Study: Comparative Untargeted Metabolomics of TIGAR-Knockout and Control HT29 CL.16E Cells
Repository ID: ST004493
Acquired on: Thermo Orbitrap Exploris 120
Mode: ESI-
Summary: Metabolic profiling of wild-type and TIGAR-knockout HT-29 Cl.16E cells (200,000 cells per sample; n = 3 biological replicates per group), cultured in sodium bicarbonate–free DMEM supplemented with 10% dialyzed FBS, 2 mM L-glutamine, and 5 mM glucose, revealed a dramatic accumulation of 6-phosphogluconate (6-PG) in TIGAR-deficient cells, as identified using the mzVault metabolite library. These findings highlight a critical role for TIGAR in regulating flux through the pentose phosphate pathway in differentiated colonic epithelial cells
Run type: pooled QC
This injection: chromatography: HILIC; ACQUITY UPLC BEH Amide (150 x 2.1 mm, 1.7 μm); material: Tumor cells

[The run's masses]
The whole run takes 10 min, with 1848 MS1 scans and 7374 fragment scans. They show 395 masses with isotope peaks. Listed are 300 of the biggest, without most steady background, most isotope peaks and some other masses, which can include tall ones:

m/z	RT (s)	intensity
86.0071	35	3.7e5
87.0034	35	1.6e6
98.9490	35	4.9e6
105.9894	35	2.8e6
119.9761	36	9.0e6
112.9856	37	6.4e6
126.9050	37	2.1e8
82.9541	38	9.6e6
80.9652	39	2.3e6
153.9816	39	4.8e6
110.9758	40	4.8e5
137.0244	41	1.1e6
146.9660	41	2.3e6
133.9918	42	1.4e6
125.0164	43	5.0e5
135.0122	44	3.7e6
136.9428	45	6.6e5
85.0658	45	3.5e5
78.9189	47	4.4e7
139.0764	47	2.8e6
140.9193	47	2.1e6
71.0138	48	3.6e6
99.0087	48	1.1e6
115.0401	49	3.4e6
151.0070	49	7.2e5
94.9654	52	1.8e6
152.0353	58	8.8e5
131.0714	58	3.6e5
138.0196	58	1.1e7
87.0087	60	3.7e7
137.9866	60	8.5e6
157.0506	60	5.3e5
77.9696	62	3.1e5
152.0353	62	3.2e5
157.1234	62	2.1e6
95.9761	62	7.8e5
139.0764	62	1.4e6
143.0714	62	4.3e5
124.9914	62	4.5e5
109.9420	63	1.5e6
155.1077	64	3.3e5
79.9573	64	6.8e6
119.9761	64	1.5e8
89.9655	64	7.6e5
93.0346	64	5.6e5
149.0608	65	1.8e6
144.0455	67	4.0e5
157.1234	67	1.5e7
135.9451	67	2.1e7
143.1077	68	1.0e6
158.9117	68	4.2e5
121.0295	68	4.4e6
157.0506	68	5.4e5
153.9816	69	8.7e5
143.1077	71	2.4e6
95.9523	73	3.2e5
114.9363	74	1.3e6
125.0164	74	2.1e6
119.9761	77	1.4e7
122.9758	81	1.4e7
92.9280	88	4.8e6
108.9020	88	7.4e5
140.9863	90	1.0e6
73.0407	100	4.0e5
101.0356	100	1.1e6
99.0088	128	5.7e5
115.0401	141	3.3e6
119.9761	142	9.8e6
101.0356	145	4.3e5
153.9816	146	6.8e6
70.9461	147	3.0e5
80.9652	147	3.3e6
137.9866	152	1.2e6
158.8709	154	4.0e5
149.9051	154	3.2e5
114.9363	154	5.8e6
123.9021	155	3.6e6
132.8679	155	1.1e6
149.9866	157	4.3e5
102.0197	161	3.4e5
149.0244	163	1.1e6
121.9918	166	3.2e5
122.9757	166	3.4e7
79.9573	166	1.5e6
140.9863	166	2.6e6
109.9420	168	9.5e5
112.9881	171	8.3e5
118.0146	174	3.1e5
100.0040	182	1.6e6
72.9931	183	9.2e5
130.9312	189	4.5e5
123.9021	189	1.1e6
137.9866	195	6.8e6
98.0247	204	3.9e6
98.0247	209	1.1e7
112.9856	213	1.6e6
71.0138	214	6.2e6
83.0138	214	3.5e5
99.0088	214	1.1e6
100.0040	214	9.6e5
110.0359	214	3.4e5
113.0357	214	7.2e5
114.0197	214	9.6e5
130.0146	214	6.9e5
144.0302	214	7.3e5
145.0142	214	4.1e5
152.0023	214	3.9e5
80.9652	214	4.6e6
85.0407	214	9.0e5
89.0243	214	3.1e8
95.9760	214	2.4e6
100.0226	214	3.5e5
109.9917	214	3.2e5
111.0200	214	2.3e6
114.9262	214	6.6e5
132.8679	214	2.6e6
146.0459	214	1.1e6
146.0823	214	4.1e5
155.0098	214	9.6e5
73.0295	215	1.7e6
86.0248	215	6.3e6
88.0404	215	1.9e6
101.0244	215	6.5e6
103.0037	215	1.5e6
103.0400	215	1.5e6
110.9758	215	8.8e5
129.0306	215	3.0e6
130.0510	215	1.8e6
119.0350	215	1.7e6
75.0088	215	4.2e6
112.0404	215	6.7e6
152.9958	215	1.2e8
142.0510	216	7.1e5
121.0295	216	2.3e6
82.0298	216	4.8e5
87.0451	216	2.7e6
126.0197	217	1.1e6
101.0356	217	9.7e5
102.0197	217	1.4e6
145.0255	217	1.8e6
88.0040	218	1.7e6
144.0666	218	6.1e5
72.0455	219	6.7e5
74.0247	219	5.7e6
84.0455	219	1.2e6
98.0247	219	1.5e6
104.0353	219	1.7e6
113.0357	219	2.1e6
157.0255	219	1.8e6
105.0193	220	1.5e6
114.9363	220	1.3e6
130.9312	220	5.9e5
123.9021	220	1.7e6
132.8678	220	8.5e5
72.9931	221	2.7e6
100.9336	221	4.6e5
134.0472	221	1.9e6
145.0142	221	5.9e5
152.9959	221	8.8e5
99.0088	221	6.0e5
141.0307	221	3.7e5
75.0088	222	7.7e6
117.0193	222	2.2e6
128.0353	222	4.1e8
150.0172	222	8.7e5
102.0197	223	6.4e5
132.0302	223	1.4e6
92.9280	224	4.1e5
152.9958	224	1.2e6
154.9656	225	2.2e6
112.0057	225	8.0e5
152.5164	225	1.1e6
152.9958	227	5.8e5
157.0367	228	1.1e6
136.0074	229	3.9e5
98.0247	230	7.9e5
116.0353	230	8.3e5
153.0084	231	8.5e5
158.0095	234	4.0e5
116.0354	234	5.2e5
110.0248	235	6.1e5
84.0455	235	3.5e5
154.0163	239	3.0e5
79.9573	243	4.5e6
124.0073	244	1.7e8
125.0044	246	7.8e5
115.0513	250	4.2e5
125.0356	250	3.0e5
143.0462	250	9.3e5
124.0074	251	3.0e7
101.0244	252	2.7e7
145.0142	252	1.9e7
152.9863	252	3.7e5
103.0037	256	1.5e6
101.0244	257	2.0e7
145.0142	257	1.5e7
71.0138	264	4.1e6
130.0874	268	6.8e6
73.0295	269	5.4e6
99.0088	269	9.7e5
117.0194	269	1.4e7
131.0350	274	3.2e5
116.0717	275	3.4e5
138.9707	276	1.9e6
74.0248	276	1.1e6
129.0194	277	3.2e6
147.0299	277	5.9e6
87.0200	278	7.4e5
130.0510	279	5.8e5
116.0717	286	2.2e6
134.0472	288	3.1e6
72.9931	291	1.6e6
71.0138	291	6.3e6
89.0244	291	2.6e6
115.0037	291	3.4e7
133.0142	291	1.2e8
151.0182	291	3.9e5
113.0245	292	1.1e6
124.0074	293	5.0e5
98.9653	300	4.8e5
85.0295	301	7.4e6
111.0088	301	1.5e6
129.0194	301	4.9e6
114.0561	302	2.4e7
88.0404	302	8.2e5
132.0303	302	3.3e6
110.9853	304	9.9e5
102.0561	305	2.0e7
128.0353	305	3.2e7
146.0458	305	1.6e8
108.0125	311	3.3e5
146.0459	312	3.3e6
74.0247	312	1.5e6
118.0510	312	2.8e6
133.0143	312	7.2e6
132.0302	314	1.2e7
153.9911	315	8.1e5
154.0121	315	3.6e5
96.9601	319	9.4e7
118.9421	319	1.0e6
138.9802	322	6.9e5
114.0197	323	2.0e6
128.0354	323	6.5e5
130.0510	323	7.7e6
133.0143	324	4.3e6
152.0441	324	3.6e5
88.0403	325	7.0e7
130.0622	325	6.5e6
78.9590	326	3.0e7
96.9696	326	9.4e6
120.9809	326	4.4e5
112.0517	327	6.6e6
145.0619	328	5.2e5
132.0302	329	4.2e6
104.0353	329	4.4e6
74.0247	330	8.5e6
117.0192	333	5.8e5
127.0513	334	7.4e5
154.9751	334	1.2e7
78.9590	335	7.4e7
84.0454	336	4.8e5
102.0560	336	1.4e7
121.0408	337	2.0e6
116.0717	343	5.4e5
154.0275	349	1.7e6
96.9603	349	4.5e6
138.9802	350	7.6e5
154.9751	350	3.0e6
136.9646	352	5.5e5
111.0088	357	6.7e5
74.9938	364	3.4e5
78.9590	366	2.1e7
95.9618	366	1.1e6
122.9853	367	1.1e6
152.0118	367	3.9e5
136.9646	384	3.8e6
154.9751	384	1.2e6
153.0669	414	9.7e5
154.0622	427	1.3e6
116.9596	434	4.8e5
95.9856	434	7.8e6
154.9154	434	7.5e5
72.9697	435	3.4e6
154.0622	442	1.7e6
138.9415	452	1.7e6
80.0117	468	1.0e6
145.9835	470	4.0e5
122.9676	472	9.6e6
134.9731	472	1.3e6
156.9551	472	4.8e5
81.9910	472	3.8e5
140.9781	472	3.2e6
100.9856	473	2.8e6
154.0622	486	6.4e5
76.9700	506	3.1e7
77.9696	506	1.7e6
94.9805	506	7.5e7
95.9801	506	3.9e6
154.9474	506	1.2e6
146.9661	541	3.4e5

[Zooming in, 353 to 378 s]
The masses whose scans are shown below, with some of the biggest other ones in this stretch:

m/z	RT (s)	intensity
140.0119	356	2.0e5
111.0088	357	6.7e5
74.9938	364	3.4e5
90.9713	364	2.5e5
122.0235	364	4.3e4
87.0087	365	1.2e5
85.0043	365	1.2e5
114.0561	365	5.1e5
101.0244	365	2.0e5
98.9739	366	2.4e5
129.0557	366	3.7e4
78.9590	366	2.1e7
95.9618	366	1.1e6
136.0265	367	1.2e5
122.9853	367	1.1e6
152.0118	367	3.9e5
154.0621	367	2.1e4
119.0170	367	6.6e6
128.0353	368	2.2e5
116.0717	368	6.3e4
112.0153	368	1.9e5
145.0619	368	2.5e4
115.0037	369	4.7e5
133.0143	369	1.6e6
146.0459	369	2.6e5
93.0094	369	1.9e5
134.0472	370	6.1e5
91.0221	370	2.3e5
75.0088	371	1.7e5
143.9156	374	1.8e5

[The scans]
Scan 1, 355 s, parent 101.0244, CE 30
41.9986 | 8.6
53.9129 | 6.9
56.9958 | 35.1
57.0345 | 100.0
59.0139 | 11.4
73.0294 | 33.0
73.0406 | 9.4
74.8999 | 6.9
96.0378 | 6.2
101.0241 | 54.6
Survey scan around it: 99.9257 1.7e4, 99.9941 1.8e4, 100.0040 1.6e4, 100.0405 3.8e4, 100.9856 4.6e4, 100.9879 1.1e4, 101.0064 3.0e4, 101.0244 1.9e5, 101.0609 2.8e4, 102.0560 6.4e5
Composition C4H5O3-; not identified further. Estimated probability 1.00.
Fragment ions: 101.0241 = C4H5O3- (precursor); 73.0294 = C3H5O2-; 59.0139 = C2H3O2-; 57.0345 = C3H5O-

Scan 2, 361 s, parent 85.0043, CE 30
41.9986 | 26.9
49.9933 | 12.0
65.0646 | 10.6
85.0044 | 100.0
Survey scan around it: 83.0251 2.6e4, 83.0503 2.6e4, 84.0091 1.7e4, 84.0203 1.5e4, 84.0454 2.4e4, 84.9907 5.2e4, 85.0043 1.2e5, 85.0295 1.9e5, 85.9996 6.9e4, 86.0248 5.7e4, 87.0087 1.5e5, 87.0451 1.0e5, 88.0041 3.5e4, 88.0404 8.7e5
Composition C2HN2O2-; not identified further. Estimated probability 0.92.
Fragment ions: 85.0044 = C2HN2O2- (precursor); 41.9986 = CNO-

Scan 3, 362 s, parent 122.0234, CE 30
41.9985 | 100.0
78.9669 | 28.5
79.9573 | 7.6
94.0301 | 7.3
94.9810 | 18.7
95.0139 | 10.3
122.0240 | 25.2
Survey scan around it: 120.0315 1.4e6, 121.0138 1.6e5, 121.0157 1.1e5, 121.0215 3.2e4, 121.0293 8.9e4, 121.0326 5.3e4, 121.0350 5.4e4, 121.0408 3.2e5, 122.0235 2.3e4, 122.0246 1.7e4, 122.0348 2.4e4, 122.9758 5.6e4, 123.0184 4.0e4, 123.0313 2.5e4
Composition C6H4NO2-; not identified further. Estimated probability 0.91.
Fragment ions: 122.0240 = C6H4NO2- (precursor); 95.0139 = C5H3O2-; 94.0301 = C5H4NO-; 41.9985 = CNO-
Possible structures for C6H5NO2 [M-H]- (probability): 0.07 nicotinic acid, O=C(O)c1cccnc1; 0.03 2-hydroxy-4-iminocyclohexa-2,5-dien-1-one, N=C1C=CC(=O)C(O)=C1; 0.03 Isonicotinic acid, O=C(O)c1ccncc1; 0.87 something else

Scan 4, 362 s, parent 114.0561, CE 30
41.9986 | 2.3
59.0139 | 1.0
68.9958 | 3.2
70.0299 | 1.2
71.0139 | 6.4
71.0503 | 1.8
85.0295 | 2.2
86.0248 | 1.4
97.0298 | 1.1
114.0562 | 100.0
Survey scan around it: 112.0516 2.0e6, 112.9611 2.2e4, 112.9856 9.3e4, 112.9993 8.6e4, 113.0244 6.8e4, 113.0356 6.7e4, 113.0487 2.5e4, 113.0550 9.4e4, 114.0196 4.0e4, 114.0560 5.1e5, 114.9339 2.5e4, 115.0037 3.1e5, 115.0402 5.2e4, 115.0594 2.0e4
Composition C5H8NO2-; not identified further. Estimated probability 1.00.
Fragment ions: 114.0562 = C5H8NO2- (precursor); 97.0298 = C5H5O2-; 86.0248 = C3H4NO2-; 85.0295 = C4H5O2-; 71.0503 = C4H7O-; 71.0139 = C3H3O2-; 70.0299 = C3H4NO-; 59.0139 = C2H3O2-; 41.9986 = CNO-

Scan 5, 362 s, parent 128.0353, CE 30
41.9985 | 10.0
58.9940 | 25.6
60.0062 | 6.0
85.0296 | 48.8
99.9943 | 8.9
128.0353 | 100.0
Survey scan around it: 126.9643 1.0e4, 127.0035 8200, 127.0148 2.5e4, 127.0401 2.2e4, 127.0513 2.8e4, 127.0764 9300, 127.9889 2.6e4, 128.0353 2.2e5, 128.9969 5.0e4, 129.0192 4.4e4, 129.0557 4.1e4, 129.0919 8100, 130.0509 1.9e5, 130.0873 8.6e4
Composition C5H6NO3-; not identified further. Estimated probability 1.00.
Fragment ions: 128.0353 = C5H6NO3- (precursor); 85.0296 = C4H5O2-; 41.9985 = CNO-

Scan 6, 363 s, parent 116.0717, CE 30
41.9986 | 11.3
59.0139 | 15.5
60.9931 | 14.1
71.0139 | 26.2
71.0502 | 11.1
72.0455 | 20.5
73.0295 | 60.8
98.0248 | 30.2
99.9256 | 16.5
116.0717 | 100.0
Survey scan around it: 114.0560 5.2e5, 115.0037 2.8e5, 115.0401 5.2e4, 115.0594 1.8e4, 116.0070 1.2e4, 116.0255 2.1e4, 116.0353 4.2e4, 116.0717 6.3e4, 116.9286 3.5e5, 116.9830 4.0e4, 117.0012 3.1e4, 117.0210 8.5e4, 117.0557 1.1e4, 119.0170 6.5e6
C5H10NO2-; most likely C5H11NO2 as [M-H]-. No structure assigned. Estimated probability 0.95.
Fragment ions: 116.0717 = C5H10NO2- (precursor); 73.0295 = C3H5O2-; 72.0455 = C3H6NO-; 71.0502 = C4H7O-; 71.0139 = C3H3O2-; 59.0139 = C2H3O2-; 41.9986 = CNO-

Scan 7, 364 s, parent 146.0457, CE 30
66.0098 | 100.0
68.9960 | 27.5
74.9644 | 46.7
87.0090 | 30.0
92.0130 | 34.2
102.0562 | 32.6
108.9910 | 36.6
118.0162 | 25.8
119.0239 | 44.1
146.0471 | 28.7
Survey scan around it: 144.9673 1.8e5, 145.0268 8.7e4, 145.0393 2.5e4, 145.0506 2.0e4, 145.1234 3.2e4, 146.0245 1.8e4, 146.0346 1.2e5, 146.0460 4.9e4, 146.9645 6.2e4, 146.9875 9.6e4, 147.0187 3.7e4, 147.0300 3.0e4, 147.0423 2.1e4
Neutral losses: CO2 to 102.0562, 3 H2O to 92.0130. Low-mass fragments fit 102.0562 C4H8NO2-, 87.0090 C3H3O3-. The spectrum may be mixed.

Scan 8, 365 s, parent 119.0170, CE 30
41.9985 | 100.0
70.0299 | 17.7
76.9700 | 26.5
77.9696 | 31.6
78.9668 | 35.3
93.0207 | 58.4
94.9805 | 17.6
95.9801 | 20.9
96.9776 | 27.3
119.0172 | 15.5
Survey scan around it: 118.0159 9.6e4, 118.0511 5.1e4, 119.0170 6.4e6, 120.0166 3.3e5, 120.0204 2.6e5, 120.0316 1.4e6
Neutral losses: C3H6 to 76.9700.

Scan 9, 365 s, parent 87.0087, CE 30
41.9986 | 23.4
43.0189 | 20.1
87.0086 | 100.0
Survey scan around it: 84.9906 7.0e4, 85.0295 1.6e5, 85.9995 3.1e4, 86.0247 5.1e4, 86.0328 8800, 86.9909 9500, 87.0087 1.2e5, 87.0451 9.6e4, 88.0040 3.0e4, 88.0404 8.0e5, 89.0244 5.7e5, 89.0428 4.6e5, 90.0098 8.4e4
Composition C3H3O3-; not identified further.

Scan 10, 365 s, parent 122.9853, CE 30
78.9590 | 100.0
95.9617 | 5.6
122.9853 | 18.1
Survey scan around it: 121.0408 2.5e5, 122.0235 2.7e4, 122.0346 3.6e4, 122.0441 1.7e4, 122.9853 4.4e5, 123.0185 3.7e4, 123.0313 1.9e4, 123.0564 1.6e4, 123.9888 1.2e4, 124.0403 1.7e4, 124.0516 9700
C2H4O4P-; most likely C2H5O4P as [M-H]-. No structure assigned. Estimated probability 0.98.
Fragment ions: 122.9853 = C2H4O4P- (precursor); 78.9590 = O3P-
Possible structures for C2H5O4P [M-H]- (probability): 0.13 phosphonoacetaldehyde, O=CCP(=O)(O)O; 0.87 something else

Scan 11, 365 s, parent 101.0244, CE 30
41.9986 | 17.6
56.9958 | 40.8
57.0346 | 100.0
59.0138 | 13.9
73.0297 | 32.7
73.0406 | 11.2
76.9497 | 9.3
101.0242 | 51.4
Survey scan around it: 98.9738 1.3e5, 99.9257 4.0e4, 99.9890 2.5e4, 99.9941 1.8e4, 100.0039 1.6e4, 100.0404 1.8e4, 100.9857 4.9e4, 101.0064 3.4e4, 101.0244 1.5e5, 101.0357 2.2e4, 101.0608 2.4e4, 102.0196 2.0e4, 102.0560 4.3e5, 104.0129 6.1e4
Composition C4H5O3-; not identified further. Estimated probability 1.00.
Fragment ions: 101.0242 = C4H5O3- (precursor); 73.0297 = C3H5O2-; 59.0138 = C2H3O2-; 57.0346 = C3H5O-

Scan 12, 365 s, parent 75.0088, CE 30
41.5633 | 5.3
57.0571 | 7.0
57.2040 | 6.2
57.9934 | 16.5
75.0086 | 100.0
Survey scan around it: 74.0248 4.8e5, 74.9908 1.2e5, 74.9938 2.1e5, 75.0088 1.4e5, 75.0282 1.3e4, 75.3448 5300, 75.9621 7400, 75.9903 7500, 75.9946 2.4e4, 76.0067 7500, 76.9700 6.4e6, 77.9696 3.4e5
Best ion formula, uncertain: C2H3O3-. This scan alone may not settle the call. The spectrum may be mixed.

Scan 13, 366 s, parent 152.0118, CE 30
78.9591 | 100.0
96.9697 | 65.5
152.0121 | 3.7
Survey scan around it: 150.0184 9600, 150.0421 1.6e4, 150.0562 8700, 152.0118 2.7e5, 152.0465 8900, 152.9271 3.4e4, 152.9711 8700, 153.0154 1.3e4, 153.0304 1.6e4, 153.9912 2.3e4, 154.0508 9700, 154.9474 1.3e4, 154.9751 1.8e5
C3H7NO4P-; most likely C3H8NO4P as [M-H]-. No structure assigned. Estimated probability 0.87.
Fragment ions: 152.0121 = C3H7NO4P- (precursor); 96.9697 = H2O4P-; 78.9591 = O3P-

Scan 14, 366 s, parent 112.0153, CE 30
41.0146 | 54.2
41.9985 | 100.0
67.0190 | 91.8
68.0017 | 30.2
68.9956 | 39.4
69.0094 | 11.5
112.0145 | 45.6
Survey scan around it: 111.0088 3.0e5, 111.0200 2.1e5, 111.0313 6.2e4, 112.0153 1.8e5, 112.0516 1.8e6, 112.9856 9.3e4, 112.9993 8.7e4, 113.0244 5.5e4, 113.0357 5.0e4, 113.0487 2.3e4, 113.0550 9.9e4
C3H2N3O2-; most likely C3H3N3O2 as [M-H]-. No structure assigned. Estimated probability 0.86. The spectrum may be mixed.
Fragment ions: 112.0145 = C3H2N3O2- (precursor); 69.0094 = C2HN2O-; 68.0017 = C2N2O-•; 41.9985 = CNO-
Possible structures for C3H3N3O2 [M-H]- (probability): 0.18 2-amino-1H-imidazole-4,5-dione, NC1=NC(=O)C(=O)N1; 0.10 1H-1,3,5-triazine-2,4-dione, O=c1nc[nH]c(=O)[nH]1; 0.06 2H-1,2,4-triazine-3,5-dione, O=c1cn[nH]c(=O)[nH]1; 0.66 something else

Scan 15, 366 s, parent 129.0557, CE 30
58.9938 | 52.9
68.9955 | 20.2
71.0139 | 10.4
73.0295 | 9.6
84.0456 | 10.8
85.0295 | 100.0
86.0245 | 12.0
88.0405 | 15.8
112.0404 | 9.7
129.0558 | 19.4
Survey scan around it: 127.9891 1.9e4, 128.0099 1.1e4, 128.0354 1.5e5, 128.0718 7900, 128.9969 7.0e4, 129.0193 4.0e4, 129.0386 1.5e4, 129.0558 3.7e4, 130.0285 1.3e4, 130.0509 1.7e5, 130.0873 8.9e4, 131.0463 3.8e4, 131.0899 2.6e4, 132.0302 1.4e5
Composition C6H9O3-; not identified further. The spectrum may be mixed.

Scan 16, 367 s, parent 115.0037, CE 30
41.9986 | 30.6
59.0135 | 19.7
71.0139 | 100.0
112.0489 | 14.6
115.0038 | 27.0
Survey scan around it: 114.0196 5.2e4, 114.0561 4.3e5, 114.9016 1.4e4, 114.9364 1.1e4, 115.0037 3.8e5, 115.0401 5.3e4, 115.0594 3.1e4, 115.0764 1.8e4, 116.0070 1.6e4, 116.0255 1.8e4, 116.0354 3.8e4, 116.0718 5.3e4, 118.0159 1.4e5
Composition C4H3O4-; not identified further. Estimated probability 1.00.
Fragment ions: 115.0038 = C4H3O4- (precursor); 71.0139 = C3H3O2-; 59.0135 = C2H3O2-

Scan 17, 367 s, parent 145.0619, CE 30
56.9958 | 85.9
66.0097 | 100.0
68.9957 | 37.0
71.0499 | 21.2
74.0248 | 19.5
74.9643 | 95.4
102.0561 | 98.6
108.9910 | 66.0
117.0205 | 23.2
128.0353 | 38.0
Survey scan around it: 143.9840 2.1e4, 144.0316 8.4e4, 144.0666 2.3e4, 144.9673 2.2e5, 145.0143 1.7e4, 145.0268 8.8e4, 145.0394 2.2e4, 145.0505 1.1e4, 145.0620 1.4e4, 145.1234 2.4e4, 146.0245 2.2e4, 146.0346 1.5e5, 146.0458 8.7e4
C5H9N2O3-; most likely C5H10N2O3 as [M-H]-. No structure assigned. The spectrum may be mixed.

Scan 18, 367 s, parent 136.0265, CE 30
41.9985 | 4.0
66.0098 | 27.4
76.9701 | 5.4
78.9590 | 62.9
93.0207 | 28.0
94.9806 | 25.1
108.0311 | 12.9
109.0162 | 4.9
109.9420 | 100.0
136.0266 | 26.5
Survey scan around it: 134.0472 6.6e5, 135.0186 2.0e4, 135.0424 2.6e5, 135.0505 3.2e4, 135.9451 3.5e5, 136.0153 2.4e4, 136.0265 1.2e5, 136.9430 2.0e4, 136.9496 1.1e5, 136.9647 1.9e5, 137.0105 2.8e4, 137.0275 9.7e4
No confident match or formula. The spectrum may be mixed.

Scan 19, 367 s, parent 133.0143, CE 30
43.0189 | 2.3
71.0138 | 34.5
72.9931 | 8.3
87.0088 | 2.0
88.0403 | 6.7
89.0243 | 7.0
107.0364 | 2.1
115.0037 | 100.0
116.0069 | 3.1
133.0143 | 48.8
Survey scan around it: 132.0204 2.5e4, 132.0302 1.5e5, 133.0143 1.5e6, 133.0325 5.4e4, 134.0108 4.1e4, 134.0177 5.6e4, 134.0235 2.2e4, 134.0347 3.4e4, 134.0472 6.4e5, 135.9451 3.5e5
Neutral formula C4H6O5 ([M-H]-); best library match Malic acid, SMILES C(=O)(O)CC(O)C(=O)O.
Fragment ions: 133.0143 = C4H5O5- (precursor); 115.0037 = C4H3O4-; 89.0243 = C3H5O3-; 87.0088 = C3H3O3-; 72.9931 = C2HO3-; 71.0138 = C3H3O2-; 43.0189 = C2H3O-

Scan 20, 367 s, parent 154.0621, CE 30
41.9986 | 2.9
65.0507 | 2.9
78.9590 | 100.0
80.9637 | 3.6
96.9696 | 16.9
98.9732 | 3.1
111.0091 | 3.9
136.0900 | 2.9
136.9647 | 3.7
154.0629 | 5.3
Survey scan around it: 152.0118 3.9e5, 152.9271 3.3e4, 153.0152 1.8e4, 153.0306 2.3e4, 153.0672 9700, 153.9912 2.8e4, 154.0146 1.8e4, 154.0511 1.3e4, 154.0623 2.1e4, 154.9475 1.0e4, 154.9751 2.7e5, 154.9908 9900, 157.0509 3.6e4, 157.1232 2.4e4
Best ion formula, uncertain: C6H8N3O2-. Some main peaks are unassigned, so the spectrum may be mixed. The spectrum may be mixed.

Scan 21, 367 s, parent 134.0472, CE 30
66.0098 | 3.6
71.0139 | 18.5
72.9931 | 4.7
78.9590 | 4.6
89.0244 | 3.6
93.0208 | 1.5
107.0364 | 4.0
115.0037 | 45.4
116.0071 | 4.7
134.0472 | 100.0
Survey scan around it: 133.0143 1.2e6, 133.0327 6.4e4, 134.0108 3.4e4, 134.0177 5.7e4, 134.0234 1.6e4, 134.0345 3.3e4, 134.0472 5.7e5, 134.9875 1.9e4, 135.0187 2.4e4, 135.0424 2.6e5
Composition C5H4N5-; not identified further.

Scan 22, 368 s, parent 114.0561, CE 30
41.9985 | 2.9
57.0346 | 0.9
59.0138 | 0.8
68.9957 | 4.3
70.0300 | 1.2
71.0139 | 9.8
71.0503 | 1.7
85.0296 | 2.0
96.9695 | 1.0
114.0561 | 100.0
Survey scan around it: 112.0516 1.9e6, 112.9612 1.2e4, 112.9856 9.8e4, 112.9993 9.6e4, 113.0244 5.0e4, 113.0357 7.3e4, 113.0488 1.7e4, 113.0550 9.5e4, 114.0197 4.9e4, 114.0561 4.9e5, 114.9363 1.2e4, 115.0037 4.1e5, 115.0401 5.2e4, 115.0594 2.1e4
Composition C5H8NO2-; not identified further. Estimated probability 1.00.
Fragment ions: 114.0561 = C5H8NO2- (precursor); 85.0296 = C4H5O2-; 71.0503 = C4H7O-; 71.0139 = C3H3O2-; 70.0300 = C3H4NO-; 59.0138 = C2H3O2-; 57.0346 = C3H5O-; 41.9985 = CNO-

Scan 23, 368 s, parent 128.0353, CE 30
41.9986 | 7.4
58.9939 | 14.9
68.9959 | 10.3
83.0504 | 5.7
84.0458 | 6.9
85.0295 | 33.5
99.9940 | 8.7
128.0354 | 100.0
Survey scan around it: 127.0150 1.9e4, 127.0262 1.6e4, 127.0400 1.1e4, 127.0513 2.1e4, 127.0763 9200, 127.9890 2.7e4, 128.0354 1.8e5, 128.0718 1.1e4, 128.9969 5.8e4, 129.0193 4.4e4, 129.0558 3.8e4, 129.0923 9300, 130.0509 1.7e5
Composition C5H6NO3-; not identified further. Estimated probability 1.00.
Fragment ions: 128.0354 = C5H6NO3- (precursor); 85.0295 = C4H5O2-; 84.0458 = C4H6NO-; 41.9986 = CNO-

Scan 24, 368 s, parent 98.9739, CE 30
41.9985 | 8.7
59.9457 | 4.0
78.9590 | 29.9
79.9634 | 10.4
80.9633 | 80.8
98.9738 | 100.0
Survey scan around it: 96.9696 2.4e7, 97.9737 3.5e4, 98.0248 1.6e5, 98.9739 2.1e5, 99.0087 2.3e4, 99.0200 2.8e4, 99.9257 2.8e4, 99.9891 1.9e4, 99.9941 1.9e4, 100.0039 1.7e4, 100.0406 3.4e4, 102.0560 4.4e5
Reads as inorganic or metal-containing ion. This scan alone may not settle the call. Estimated probability 0.77.

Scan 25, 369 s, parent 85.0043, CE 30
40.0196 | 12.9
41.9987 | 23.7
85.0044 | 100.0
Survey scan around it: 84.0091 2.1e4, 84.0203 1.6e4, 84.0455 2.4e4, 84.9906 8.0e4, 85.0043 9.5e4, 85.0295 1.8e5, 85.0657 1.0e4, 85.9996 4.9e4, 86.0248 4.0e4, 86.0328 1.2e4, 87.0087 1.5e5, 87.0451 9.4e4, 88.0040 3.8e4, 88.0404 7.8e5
Composition C2HN2O2-; not identified further. This scan alone may not settle the call. Estimated probability 0.91. The spectrum may be mixed.
Fragment ions: 85.0044 = C2HN2O2- (precursor); 41.9987 = CNO-

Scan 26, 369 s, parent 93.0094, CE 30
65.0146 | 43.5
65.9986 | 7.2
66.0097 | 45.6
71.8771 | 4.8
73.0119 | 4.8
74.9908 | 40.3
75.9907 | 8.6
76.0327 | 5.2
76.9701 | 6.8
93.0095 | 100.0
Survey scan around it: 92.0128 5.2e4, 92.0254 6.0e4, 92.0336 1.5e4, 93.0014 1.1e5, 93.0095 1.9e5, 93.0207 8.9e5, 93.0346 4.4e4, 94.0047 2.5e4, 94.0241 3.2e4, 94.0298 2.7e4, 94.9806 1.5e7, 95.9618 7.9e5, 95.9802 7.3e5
C4HN2O-; most likely C4H2N2O as [M-H]-. No structure assigned. The spectrum may be mixed.

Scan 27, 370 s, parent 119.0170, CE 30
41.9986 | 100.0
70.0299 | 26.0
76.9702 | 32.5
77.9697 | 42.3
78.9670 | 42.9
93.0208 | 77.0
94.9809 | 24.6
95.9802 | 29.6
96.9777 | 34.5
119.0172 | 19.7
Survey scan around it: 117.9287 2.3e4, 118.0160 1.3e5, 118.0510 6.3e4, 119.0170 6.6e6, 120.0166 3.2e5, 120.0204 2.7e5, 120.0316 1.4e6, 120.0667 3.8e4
Neutral losses: C3H6 to 76.9702.

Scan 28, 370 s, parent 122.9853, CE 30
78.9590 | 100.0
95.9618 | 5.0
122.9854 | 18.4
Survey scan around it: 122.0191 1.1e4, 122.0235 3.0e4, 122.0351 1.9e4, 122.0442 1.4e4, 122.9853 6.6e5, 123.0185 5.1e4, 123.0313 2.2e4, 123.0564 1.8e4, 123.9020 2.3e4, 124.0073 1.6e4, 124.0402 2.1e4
C2H4O4P-; most likely C2H5O4P as [M-H]-. No structure assigned. Estimated probability 0.98.
Fragment ions: 122.9854 = C2H4O4P- (precursor); 78.9590 = O3P-
Possible structures for C2H5O4P [M-H]- (probability): 0.13 phosphonoacetaldehyde, O=CCP(=O)(O)O; 0.87 something else

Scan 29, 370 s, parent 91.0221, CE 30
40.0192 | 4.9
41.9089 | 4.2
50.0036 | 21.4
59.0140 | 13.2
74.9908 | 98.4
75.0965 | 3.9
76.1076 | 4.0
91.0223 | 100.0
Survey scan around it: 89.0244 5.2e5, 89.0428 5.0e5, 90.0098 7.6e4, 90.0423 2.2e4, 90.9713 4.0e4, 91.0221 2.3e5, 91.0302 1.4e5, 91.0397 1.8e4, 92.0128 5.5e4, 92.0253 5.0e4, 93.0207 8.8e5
Unknown.

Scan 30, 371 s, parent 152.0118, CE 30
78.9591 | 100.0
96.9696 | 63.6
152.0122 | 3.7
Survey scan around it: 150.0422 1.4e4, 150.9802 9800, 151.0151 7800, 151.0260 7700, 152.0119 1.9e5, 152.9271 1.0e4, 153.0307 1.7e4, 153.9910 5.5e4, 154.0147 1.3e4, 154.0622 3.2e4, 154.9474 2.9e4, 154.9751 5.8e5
C3H7NO4P-; most likely C3H8NO4P as [M-H]-. No structure assigned. Estimated probability 0.87.
Fragment ions: 152.0122 = C3H7NO4P- (precursor); 96.9696 = H2O4P-; 78.9591 = O3P-

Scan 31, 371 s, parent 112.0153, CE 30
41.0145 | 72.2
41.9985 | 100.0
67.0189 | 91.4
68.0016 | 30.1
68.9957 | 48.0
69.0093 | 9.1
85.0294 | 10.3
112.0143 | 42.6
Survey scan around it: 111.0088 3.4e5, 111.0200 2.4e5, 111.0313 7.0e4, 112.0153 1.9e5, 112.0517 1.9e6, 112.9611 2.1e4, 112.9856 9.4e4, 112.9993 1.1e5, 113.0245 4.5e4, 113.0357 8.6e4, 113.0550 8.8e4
C3H2N3O2-; most likely C3H3N3O2 as [M-H]-. No structure assigned. Estimated probability 0.87. The spectrum may be mixed.
Fragment ions: 112.0143 = C3H2N3O2- (precursor); 69.0093 = C2HN2O-; 68.0016 = C2N2O-•; 41.9985 = CNO-
Possible structures for C3H3N3O2 [M-H]- (probability): 0.19 2-amino-1H-imidazole-4,5-dione, NC1=NC(=O)C(=O)N1; 0.10 1H-1,3,5-triazine-2,4-dione, O=c1nc[nH]c(=O)[nH]1; 0.06 2H-1,2,4-triazine-3,5-dione, O=c1cn[nH]c(=O)[nH]1; 0.65 something else

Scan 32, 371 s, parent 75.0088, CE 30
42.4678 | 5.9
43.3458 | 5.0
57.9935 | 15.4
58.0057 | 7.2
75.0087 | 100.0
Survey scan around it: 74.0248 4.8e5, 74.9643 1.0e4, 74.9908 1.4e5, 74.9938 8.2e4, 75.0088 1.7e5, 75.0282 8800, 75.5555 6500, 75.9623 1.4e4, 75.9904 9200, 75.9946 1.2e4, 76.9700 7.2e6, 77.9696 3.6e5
Best ion formula, uncertain: C2H3O3-. This scan alone may not settle the call. The spectrum may be mixed.

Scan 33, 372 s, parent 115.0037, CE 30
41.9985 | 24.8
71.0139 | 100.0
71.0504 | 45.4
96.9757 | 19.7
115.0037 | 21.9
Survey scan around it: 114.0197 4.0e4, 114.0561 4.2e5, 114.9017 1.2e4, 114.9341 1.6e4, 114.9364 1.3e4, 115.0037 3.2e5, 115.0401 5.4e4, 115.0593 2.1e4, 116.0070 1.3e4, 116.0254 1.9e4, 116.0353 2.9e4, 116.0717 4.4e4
Composition C4H3O4-; not identified further. This scan alone may not settle the call. Estimated probability 0.98.
Fragment ions: 115.0037 = C4H3O4- (precursor); 71.0139 = C3H3O2-

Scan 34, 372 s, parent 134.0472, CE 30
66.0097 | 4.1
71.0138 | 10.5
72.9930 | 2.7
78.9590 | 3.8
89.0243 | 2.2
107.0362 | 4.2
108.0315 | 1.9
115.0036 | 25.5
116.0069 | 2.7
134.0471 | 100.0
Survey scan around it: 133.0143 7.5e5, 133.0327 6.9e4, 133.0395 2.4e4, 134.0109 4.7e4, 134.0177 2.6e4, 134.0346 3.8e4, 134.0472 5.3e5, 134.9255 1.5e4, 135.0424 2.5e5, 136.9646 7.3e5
Composition C5H4N5-; not identified further.

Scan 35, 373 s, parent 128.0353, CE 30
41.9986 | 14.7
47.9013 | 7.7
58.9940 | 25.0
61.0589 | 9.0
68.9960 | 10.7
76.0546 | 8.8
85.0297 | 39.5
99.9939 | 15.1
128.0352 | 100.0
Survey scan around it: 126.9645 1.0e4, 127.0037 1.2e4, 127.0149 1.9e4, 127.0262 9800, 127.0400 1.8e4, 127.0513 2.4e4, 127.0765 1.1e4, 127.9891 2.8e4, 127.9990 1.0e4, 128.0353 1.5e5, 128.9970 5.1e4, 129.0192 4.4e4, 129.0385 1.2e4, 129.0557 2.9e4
Composition C5H6NO3-; not identified further.

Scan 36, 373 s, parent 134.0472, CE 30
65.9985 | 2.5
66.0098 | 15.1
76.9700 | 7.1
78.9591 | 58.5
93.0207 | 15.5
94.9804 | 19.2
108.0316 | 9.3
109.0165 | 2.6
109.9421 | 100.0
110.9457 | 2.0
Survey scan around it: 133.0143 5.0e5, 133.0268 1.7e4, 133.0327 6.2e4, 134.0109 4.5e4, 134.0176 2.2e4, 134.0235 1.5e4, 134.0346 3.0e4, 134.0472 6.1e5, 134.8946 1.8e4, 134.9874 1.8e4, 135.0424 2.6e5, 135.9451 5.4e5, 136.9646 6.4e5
Best ion formula, uncertain: C5H4N5-. Some main peaks are unassigned, so the spectrum may be mixed.

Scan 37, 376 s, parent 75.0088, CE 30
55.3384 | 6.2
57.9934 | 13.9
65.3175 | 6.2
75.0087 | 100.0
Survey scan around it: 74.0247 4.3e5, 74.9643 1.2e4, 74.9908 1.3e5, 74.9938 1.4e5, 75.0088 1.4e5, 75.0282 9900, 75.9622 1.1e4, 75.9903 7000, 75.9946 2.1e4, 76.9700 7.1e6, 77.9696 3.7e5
Best ion formula, uncertain: C2H3O3-. This scan alone may not settle the call. The spectrum may be mixed.

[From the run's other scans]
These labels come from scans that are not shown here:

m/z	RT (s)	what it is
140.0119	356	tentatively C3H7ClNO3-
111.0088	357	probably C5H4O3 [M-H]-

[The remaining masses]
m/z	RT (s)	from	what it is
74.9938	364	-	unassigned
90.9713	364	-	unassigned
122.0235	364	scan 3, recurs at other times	C6H4NO2- (perhaps background, or a peak's tail)
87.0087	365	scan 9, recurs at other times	probably C3H3O3- (perhaps background, or a peak's tail)
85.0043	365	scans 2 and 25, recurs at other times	C2HN2O2- (perhaps background, or a peak's tail)
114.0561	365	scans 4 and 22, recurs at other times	C5H8NO2- (perhaps background, or a peak's tail)
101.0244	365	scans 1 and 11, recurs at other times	C4H5O3- (perhaps background, or a peak's tail)
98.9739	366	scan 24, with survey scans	probably an isotope peak of 96.9696
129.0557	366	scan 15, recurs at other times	probably C6H9O3- (the spectrum may be mixed) (perhaps background, or a peak's tail)
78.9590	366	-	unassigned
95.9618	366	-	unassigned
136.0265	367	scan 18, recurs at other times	unassigned (perhaps background, or a peak's tail)
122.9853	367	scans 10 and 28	probably C2H5O4P [M-H]-
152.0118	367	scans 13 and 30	probably C3H8NO4P [M-H]-
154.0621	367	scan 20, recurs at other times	tentatively C6H8N3O2- (the spectrum may be mixed) (perhaps background, or a peak's tail)
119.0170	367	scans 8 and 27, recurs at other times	unassigned (perhaps background, or a peak's tail)
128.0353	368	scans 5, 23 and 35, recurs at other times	C5H6NO3- (perhaps background, or a peak's tail)
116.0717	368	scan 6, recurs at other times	probably C5H11NO2 [M-H]- (perhaps background, or a peak's tail)
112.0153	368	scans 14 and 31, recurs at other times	probably C3H3N3O2 [M-H]- (the spectrum may be mixed) (perhaps background, or a peak's tail)
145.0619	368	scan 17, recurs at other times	probably C5H10N2O3 [M-H]- (the spectrum may be mixed) (perhaps background, or a peak's tail)
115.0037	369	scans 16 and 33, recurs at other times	C4H3O4- (perhaps background, or a peak's tail)
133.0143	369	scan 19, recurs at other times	putatively Malic acid, C4H6O5 [M-H]- (perhaps background, or a peak's tail)
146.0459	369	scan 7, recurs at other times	unassigned (perhaps background, or a peak's tail)
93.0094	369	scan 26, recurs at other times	probably C4H2N2O [M-H]- (the spectrum may be mixed) (perhaps background, or a peak's tail)
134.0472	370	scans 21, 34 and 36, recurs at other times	probably C5H4N5- (perhaps background, or a peak's tail)
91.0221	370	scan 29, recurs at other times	unassigned (perhaps background, or a peak's tail)
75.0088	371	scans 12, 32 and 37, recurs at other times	tentatively C2H3O3- (the spectrum may be mixed) (perhaps background, or a peak's tail)
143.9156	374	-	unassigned